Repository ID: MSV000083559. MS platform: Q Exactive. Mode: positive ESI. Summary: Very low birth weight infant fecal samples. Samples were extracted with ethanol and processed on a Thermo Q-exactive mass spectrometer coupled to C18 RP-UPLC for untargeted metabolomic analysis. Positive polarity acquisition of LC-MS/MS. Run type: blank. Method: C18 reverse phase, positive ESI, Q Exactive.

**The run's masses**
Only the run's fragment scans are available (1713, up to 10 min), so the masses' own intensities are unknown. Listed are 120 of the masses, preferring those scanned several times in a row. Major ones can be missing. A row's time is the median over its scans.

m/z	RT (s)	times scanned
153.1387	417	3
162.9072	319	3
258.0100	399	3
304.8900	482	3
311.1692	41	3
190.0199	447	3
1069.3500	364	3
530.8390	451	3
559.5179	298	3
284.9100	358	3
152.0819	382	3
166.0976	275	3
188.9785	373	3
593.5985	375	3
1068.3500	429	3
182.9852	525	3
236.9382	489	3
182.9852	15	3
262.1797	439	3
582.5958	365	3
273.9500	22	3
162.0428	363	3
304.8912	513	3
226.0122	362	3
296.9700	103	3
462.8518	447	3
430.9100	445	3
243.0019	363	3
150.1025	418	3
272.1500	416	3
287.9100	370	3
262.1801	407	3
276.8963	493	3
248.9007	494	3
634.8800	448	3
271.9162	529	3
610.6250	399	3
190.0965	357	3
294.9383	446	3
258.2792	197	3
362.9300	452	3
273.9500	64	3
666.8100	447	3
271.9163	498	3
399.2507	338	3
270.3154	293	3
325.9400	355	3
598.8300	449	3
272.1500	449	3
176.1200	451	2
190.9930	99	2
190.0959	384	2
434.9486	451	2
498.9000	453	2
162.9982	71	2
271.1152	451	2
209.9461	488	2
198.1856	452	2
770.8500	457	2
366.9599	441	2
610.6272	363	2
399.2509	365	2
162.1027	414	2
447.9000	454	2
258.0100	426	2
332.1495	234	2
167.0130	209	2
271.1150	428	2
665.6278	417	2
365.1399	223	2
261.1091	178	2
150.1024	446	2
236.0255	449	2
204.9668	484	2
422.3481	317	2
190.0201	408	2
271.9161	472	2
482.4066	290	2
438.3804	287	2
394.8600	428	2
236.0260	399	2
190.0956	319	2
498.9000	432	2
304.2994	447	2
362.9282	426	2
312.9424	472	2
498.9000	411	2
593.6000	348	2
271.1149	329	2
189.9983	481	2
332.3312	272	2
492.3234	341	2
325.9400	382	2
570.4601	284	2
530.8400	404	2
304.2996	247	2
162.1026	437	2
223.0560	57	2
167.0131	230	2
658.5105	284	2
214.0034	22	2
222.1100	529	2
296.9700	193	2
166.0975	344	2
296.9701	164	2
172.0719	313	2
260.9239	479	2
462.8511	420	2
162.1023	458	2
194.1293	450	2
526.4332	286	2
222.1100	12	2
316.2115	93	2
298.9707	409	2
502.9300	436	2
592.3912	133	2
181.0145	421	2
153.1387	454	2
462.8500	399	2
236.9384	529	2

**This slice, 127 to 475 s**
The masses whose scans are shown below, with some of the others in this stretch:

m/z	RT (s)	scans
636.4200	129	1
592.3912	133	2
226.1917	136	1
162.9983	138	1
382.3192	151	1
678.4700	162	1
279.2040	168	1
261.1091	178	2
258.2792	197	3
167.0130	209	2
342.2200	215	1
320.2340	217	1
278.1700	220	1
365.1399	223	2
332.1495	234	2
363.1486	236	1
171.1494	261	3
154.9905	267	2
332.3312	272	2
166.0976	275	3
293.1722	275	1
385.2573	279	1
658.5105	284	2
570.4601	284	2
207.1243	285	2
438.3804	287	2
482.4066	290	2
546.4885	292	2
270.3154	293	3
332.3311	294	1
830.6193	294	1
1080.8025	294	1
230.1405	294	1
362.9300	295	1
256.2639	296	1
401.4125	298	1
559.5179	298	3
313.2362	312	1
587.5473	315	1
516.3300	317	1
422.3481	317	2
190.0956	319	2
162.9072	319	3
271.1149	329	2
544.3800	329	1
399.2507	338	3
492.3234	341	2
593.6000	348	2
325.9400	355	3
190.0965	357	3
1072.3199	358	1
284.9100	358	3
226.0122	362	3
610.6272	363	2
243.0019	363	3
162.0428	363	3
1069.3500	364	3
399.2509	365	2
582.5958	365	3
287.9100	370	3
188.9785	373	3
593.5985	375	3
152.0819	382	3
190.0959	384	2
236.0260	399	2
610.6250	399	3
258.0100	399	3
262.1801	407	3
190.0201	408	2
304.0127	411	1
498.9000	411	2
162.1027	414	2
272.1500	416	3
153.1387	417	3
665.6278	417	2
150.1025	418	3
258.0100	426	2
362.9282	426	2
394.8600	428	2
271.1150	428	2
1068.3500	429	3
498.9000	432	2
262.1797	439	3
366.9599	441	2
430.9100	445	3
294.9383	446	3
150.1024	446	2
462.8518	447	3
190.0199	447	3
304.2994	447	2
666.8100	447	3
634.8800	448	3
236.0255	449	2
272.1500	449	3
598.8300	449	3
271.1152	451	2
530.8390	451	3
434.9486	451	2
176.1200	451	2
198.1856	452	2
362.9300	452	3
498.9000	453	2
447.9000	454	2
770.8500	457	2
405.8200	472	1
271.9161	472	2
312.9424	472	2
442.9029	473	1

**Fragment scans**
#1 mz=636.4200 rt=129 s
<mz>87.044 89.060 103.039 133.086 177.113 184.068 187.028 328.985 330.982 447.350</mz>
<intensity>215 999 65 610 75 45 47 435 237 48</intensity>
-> C28H62NO14+; most likely C28H58O14 as [M+NH4]+. No structure assigned. Confidence 0.89. Class: Organooxygen compounds.
Annotated peaks:
87.044: C4H7O2+
89.060: C4H9O2+
103.039: C4H7O3+
133.086: C6H13O3+
177.113: C8H17O4+
Structure candidates for C28H58O14 [M+NH4]+, most likely first:
CCOCCOCCOCCOCCOCCOCCOCCOCCOCCOCCOCCOCCOCCO (0.19)
OCCOCCOCCOCCOCCOCCOCCCCOCCOCCOCCOCCOCCOCCO (in silico) (0.13)
something else (0.68)

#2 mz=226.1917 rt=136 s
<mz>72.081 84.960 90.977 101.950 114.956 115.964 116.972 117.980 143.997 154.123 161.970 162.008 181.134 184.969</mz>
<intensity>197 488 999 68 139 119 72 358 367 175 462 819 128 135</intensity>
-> Precursor loses C2H7N to 181.134. Low-mass fragments fit 72.081 C4H10N+. No confident formula. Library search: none.

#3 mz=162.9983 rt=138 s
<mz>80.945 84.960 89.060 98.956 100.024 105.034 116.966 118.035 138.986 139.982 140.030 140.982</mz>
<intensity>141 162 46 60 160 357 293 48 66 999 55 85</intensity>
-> Reads as inorganic or metal-containing ion. Confidence 0.80.

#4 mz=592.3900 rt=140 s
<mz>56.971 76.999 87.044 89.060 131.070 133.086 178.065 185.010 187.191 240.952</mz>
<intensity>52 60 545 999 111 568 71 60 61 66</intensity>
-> C26H58NO13+; most likely C26H54O13 as [M+NH4]+. No structure assigned. Confidence 0.79. Class: Organooxygen compounds.
Annotated peaks:
87.044: C4H7O2+
89.060: C4H9O2+
131.070: C6H11O3+
133.086: C6H13O3+
178.065: C13H8N+
Structure candidates for C26H54O13 [M+NH4]+, most likely first:
CCOCCOCCOCCOCCOCCOCCOCCOCCOCCOCCOCCOCCO (0.16)
OCCOCCOCCOCCOCCOCCCCOCCOCCOCCOCCOCCOCCO (0.09)
something else (0.75)

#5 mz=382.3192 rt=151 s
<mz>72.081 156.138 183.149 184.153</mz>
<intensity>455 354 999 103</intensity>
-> Best ion formula, uncertain: C20H40N5O2+. This ion alone may not settle the call. Confidence 0.85.
Annotated peaks:
72.081: C4H10N+
156.138: C9H18NO+
183.149: C10H19N2O+

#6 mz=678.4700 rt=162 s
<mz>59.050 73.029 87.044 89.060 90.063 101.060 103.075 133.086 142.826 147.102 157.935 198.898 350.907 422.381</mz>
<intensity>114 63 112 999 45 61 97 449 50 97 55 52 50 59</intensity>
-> Low-mass fragments fit 89.060 C4H9O2+, 87.044 C4H7O2+, 73.029 C3H5O2+, 59.050 C3H7O+. Possible markers: 89.060 (polyethylene glycol unit). No confident formula. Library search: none.

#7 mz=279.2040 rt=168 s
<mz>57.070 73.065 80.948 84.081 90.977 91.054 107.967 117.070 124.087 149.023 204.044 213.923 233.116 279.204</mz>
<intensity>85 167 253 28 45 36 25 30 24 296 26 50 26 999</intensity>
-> Low-mass fragments fit 84.081 C5H10N+, 73.065 C4H9O+, 57.070 C4H9+. No confident formula. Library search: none.

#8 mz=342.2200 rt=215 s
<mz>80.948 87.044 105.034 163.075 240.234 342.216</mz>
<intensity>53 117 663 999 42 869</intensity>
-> Low-mass fragments fit 87.044 C4H7O2+. Formula candidates: C17H32N3O2S+, score 0.21. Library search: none.

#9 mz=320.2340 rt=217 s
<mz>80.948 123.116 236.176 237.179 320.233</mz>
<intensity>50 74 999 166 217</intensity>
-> Formula candidates: C18H30N3O2+, score 0.50. If right, neutral C18H29N3O2, [M+H]+. Under C18H30N3O2+: fragment formulas: 236.176 C13H22N3O+, 123.116 C9H15+. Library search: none.

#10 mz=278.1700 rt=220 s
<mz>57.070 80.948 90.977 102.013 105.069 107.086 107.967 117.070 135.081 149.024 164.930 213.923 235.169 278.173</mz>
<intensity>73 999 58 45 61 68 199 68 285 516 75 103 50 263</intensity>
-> Low-mass fragments fit 117.070 C9H9+, 107.086 C8H11+, 105.069 C8H9+, 57.070 C4H9+. No confident formula. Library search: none.

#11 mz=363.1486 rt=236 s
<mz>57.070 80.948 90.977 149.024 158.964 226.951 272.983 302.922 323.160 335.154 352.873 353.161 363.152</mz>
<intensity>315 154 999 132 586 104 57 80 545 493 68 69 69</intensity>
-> Precursor loses CO to 335.154. Low-mass fragments fit 57.070 C4H9+. No confident formula. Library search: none.

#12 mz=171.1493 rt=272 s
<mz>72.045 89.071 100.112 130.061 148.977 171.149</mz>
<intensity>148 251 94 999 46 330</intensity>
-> C9H19N2O+; most likely C9H18N2O as [M+H]+. No structure assigned. Much of the strong signal is not assigned to this ion.

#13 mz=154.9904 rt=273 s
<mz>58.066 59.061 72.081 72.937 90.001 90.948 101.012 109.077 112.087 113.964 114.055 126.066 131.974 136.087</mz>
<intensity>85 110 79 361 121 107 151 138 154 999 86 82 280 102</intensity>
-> Reads as iron adduct ion (FeC4H7N2O+). Confidence 0.94.

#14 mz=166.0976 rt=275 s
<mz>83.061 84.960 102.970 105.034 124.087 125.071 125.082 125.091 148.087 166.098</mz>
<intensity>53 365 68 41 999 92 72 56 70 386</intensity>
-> C8H12N3O+; most likely C8H11N3O as [M+H]+. No structure assigned. Confidence 0.87.
Annotated peaks:
83.061: C4H7N2+ (loss of C4H5NO)
105.034: C7H5O+ (loss of CH7N3)
124.087: C6H10N3+ (loss of C2H2O)
125.071: C6H9N2O+ (loss of C2H3N)
148.087: C8H10N3+ (loss of H2O)
166.098: precursor
Structure candidates for C8H11N3O [M+H]+, most likely first:
N-(2,4-diaminophenyl)acetamide, CC(=O)Nc1ccc(N)cc1N (0.08)
CC(=O)Nc1cnc(C)nc1C (in silico) (0.05)
N-(2,5-dimethylpyrimidin-4-yl)acetamide, CC(=O)Nc1nc(C)ncc1C (in silico) (0.03)
something else (0.84)

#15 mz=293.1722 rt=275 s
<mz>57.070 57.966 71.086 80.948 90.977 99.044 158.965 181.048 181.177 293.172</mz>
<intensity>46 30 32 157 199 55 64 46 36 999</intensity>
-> C15H26NaO4+; most likely C15H26O4 as [M+Na]+. No structure assigned.

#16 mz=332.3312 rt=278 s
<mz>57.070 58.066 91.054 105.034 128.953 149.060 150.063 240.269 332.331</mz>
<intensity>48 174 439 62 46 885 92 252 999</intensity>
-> Ion formula C23H42N+; adduct and structure open.

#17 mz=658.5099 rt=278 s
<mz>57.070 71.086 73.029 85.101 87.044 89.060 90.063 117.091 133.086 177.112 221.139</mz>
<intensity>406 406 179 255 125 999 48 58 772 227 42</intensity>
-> [M+NH4]+ of C33H68O11; a weak lead is C13-Alcohol-10-ethoxylate, CCCCCCCCCCCCCOCCOCCOCCOCCOCCOCCOCCOCCOCCOCCO or something close to it. Confidence 0.52. Class: Organooxygen compounds.
Annotated peaks:
57.070: C4H9+
71.086: C5H11+
73.029: C3H5O2+
85.101: C6H13+
87.044: C4H7O2+
89.060: C4H9O2+
117.091: C6H13O2+
133.086: C6H13O3+
177.112: C8H17O4+
221.139: C10H21O5+
Structure candidates for C33H68O11 [M+NH4]+, most likely first:
C13-Alcohol-10-ethoxylate, CCCCCCCCCCCCCOCCOCCOCCOCCOCCOCCOCCOCCOCCOCCO (0.38)
CC(C)CCCCCCCCCCOCCOCCOCCOCCOCCOCCOCCOCCOCCOCCO (0.04)
something else (0.58)

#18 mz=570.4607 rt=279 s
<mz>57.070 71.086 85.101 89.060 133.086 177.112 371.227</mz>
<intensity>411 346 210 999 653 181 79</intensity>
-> [M+NH4]+ of C29H60O9; a weak lead is CCCCCCCCCCCCCOCCOCCOCCOCCOCCOCCOCCOCCO or something close to it. Confidence 0.52. Class: Organooxygen compounds.
Annotated peaks:
57.070: C4H9+
71.086: C5H11+
85.101: C6H13+
89.060: C4H9O2+
133.086: C6H13O3+
177.112: C8H17O4+
371.227: C16H35O9+
Structure candidates for C29H60O9 [M+NH4]+, most likely first:
CCCCCCCCCCCCCOCCOCCOCCOCCOCCOCCOCCOCCO (0.41)
CC(C)CCCCCCCCCCOCCOCCOCCOCCOCCOCCOCCOCCO (0.10)
something else (0.49)

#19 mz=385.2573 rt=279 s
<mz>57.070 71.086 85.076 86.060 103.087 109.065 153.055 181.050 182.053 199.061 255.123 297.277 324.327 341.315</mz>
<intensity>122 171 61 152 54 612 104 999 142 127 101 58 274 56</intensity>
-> Low-mass fragments fit 103.087 C4H11N2O+, 86.060 C4H8NO+, 85.076 C4H9N2+, 71.086 C5H11+, 57.070 C4H9+. No confident formula. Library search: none.

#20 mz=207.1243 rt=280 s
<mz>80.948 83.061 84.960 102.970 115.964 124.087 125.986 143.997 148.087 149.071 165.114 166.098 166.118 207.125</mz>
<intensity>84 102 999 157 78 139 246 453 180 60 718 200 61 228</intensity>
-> Ion formula C10H15N4O+; adduct and structure open. This scan alone may not settle the call. Much of the strong signal is not assigned to this ion.

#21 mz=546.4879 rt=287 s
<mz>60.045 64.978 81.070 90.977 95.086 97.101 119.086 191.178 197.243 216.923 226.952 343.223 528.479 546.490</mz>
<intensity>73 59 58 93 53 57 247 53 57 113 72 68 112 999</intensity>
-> Best ion formula, uncertain: C35H64NO3+. Confidence 0.79.
Annotated peaks:
60.045: C2H6NO+
81.070: C6H9+
95.086: C7H11+
97.101: C7H13+
119.086: C9H11+
528.479: C35H62NO2+ (loss of H2O)
546.490: precursor

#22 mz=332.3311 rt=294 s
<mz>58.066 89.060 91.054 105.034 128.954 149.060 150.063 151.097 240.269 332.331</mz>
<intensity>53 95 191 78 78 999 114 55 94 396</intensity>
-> Ion formula C23H42N+; adduct and structure open. Much of the strong signal is not assigned to this ion.

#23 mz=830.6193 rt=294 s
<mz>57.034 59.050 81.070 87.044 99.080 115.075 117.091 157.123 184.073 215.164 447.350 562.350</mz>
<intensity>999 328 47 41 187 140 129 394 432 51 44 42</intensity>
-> Low-mass fragments fit 157.123 C9H17O2+, 59.050 C3H7O+, 57.034 C3H5O+. No confident formula. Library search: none.

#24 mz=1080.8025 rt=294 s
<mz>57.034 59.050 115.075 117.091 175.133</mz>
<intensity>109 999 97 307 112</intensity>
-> Tentatively CC(O)COC(C)COC(C)COC(C)COC(C)COC(C)COC(C)COC(C)COC(C)COC(C)COC(C)COC(C)COC(C)COC(C)COC(C)COC(C)COC(C)COC(C)CO (C54H110O19, [M+NH4]+). Confidence 0.51. Class: Organooxygen compounds. This scan alone may not settle the call.
Annotated peaks:
57.034: C3H5O+
59.050: C3H7O+
115.075: C6H11O2+
117.091: C6H13O2+
175.133: C9H19O3+
Structure candidates for C54H110O19 [M+NH4]+, most likely first:
CC(O)COC(C)COC(C)COC(C)COC(C)COC(C)COC(C)COC(C)COC(C)COC(C)COC(C)COC(C)COC(C)COC(C)COC(C)COC(C)COC(C)COC(C)CO (0.51)
something else (0.49)

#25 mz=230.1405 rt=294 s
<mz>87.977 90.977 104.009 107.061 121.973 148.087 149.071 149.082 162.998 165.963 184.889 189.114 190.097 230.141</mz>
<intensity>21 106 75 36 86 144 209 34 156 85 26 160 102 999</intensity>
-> Best ion formula, uncertain: C12H16N5+.

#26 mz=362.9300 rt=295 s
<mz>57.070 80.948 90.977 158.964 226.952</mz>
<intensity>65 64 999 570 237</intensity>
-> Reads as salt cluster ion. Confidence 0.97.

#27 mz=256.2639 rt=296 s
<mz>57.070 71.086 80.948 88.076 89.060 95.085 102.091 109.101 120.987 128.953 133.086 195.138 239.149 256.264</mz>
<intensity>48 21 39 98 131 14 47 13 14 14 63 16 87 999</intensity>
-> Ion formula C16H34NO+; adduct and structure open.

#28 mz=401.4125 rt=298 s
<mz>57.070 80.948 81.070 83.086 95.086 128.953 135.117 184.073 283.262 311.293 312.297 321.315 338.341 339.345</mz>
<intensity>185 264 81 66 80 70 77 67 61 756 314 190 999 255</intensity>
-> Low-mass fragments fit 135.117 C10H15+, 95.086 C7H11+, 83.086 C6H11+, 81.070 C6H9+, 57.070 C4H9+. No confident formula. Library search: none.

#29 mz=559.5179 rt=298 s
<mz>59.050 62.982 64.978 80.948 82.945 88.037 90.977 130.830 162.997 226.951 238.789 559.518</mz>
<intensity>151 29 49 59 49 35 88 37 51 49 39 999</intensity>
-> Reads as inorganic or metal-containing ion. Confidence 0.65.

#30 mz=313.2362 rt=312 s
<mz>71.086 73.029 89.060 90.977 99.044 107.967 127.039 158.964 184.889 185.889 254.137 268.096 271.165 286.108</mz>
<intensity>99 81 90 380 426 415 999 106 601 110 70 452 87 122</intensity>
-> Best ion formula, uncertain: C18H33O4+. The call may need more than this one scan.

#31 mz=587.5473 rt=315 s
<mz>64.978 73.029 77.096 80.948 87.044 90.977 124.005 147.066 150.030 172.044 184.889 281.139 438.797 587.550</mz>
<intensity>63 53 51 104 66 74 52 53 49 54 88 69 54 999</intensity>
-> Reads as inorganic or metal-containing ion. This scan alone may not settle the call. Confidence 0.78.

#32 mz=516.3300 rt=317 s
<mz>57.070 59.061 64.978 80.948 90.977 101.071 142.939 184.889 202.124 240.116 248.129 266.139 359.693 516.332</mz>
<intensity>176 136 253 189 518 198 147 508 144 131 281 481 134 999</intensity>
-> Low-mass fragments fit 101.071 C4H9N2O+, 59.061 C2H7N2+, 57.070 C4H9+. No confident formula. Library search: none.

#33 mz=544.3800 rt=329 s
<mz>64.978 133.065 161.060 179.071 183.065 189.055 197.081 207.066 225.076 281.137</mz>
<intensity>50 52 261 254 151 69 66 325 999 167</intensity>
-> No confident formula. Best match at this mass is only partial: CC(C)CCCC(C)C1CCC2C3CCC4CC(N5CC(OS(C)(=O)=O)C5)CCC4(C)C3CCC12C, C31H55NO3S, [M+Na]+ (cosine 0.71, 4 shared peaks).

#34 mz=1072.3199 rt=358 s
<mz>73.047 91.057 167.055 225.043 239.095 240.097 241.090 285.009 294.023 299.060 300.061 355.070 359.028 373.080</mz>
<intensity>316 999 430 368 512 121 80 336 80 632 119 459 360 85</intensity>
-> Reads as siloxane background ion. Confidence 0.95.

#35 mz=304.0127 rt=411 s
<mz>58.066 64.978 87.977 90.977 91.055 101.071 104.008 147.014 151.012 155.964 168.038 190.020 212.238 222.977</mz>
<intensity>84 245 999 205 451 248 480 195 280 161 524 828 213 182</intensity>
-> Low-mass fragments fit 101.071 C4H9N2O+, 91.055 C7H7+, 58.066 C3H8N+. Possible markers: 91.055 (benzyl or tropylium). No confident formula. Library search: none.

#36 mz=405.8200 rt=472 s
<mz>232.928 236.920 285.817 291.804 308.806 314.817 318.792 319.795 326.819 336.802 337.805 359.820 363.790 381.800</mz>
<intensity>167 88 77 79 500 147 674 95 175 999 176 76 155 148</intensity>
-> Reads as inorganic or metal-containing ion. Confidence 0.80.

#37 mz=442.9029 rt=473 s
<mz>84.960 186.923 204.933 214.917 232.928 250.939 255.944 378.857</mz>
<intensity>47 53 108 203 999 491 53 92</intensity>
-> Reads as inorganic or metal-containing ion. Confidence 0.80.

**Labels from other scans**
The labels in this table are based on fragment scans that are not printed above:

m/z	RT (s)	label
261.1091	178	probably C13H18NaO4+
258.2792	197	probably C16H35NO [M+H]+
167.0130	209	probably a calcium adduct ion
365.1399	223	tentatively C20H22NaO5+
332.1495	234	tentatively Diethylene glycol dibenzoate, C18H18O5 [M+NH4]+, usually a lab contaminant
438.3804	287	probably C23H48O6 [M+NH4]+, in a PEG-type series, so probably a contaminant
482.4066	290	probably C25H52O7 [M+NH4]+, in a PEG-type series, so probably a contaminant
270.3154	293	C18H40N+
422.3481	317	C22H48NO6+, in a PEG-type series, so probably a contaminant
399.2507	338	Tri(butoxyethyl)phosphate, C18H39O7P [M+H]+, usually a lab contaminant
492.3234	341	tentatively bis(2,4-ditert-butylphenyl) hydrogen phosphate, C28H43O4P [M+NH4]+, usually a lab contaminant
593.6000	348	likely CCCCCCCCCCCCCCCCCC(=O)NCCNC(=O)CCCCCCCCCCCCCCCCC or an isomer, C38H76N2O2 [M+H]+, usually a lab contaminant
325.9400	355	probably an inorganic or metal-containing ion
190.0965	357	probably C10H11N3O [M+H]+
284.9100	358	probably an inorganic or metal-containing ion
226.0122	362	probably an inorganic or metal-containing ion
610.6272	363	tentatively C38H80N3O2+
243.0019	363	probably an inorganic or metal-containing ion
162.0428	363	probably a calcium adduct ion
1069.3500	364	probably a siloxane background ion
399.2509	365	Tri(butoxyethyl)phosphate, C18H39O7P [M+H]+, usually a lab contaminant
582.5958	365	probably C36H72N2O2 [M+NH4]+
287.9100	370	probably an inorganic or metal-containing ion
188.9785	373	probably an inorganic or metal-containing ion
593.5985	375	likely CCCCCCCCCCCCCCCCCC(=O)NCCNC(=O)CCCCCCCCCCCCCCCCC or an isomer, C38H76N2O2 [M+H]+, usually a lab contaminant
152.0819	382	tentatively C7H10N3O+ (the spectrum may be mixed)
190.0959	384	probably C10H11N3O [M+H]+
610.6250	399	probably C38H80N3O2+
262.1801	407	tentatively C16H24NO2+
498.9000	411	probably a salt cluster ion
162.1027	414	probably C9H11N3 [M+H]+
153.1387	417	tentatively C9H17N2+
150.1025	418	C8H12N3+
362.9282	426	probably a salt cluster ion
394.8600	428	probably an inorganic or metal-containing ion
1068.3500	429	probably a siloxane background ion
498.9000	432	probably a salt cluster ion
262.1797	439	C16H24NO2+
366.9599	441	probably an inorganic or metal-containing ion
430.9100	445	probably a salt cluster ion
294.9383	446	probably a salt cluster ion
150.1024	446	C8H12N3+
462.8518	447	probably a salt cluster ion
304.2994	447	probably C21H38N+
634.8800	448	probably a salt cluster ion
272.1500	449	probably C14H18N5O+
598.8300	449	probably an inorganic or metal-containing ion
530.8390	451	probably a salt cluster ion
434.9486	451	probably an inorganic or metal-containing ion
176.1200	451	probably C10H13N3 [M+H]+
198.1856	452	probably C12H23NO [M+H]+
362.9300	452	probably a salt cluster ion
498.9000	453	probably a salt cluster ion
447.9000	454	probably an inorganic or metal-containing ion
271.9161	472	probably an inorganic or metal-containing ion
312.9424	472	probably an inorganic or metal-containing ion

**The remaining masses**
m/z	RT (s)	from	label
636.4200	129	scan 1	probably C28H58O14 [M+NH4]+, in a PEG-type series, so probably a contaminant
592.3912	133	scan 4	probably C26H54O13 [M+NH4]+, in a PEG-type series, so probably a contaminant
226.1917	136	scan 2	no label
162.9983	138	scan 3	probably an inorganic or metal-containing ion
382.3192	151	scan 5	tentatively C20H40N5O2+
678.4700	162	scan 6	no label
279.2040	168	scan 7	no label
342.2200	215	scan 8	no label
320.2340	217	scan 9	no label
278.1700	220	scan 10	no label
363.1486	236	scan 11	no label
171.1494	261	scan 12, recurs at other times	probably C9H18N2O [M+H]+ (the spectrum may be mixed) (perhaps background, or a peak's tail)
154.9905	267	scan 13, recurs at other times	probably an iron adduct ion (perhaps background, or a peak's tail)
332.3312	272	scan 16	probably C23H42N+
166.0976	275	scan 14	probably C8H11N3O [M+H]+
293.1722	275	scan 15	probably C15H26O4 [M+Na]+
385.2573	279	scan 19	no label
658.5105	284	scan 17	tentatively C13-Alcohol-10-ethoxylate or an isomer, C33H68O11 [M+NH4]+, usually a lab contaminant
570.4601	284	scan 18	tentatively CCCCCCCCCCCCCOCCOCCOCCOCCOCCOCCOCCOCCO or an isomer, C29H60O9 [M+NH4]+, usually a lab contaminant
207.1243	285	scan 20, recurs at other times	probably C10H15N4O+ (the spectrum may be mixed) (perhaps background, or a peak's tail)
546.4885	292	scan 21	tentatively C35H64NO3+
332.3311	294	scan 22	probably C23H42N+ (the spectrum may be mixed)
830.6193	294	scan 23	no label
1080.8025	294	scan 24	tentatively CC(O)COC(C)COC(C)COC(C)COC(C)COC(C)COC(C)COC(C)COC(C)COC(C)COC(C)COC(C)COC(C)COC(C)COC(C)COC(C)COC(C)COC(C)CO, C54H110O19 [M+NH4]+, usually a lab contaminant
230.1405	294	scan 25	tentatively C12H16N5+
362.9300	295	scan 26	probably a salt cluster ion
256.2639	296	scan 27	probably C16H34NO+
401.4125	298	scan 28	no label
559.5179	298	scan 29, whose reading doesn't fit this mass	no label
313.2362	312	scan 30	tentatively C18H33O4+
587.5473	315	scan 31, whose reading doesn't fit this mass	no label
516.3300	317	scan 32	no label
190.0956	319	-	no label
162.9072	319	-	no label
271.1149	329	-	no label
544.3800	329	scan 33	no label
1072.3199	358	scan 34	probably a siloxane background ion
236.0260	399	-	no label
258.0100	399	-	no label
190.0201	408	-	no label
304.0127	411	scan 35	no label
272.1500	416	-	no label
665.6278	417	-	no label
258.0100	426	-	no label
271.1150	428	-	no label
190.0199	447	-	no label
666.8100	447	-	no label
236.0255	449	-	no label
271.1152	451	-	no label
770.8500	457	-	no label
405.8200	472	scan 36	probably an inorganic or metal-containing ion
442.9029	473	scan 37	probably an inorganic or metal-containing ion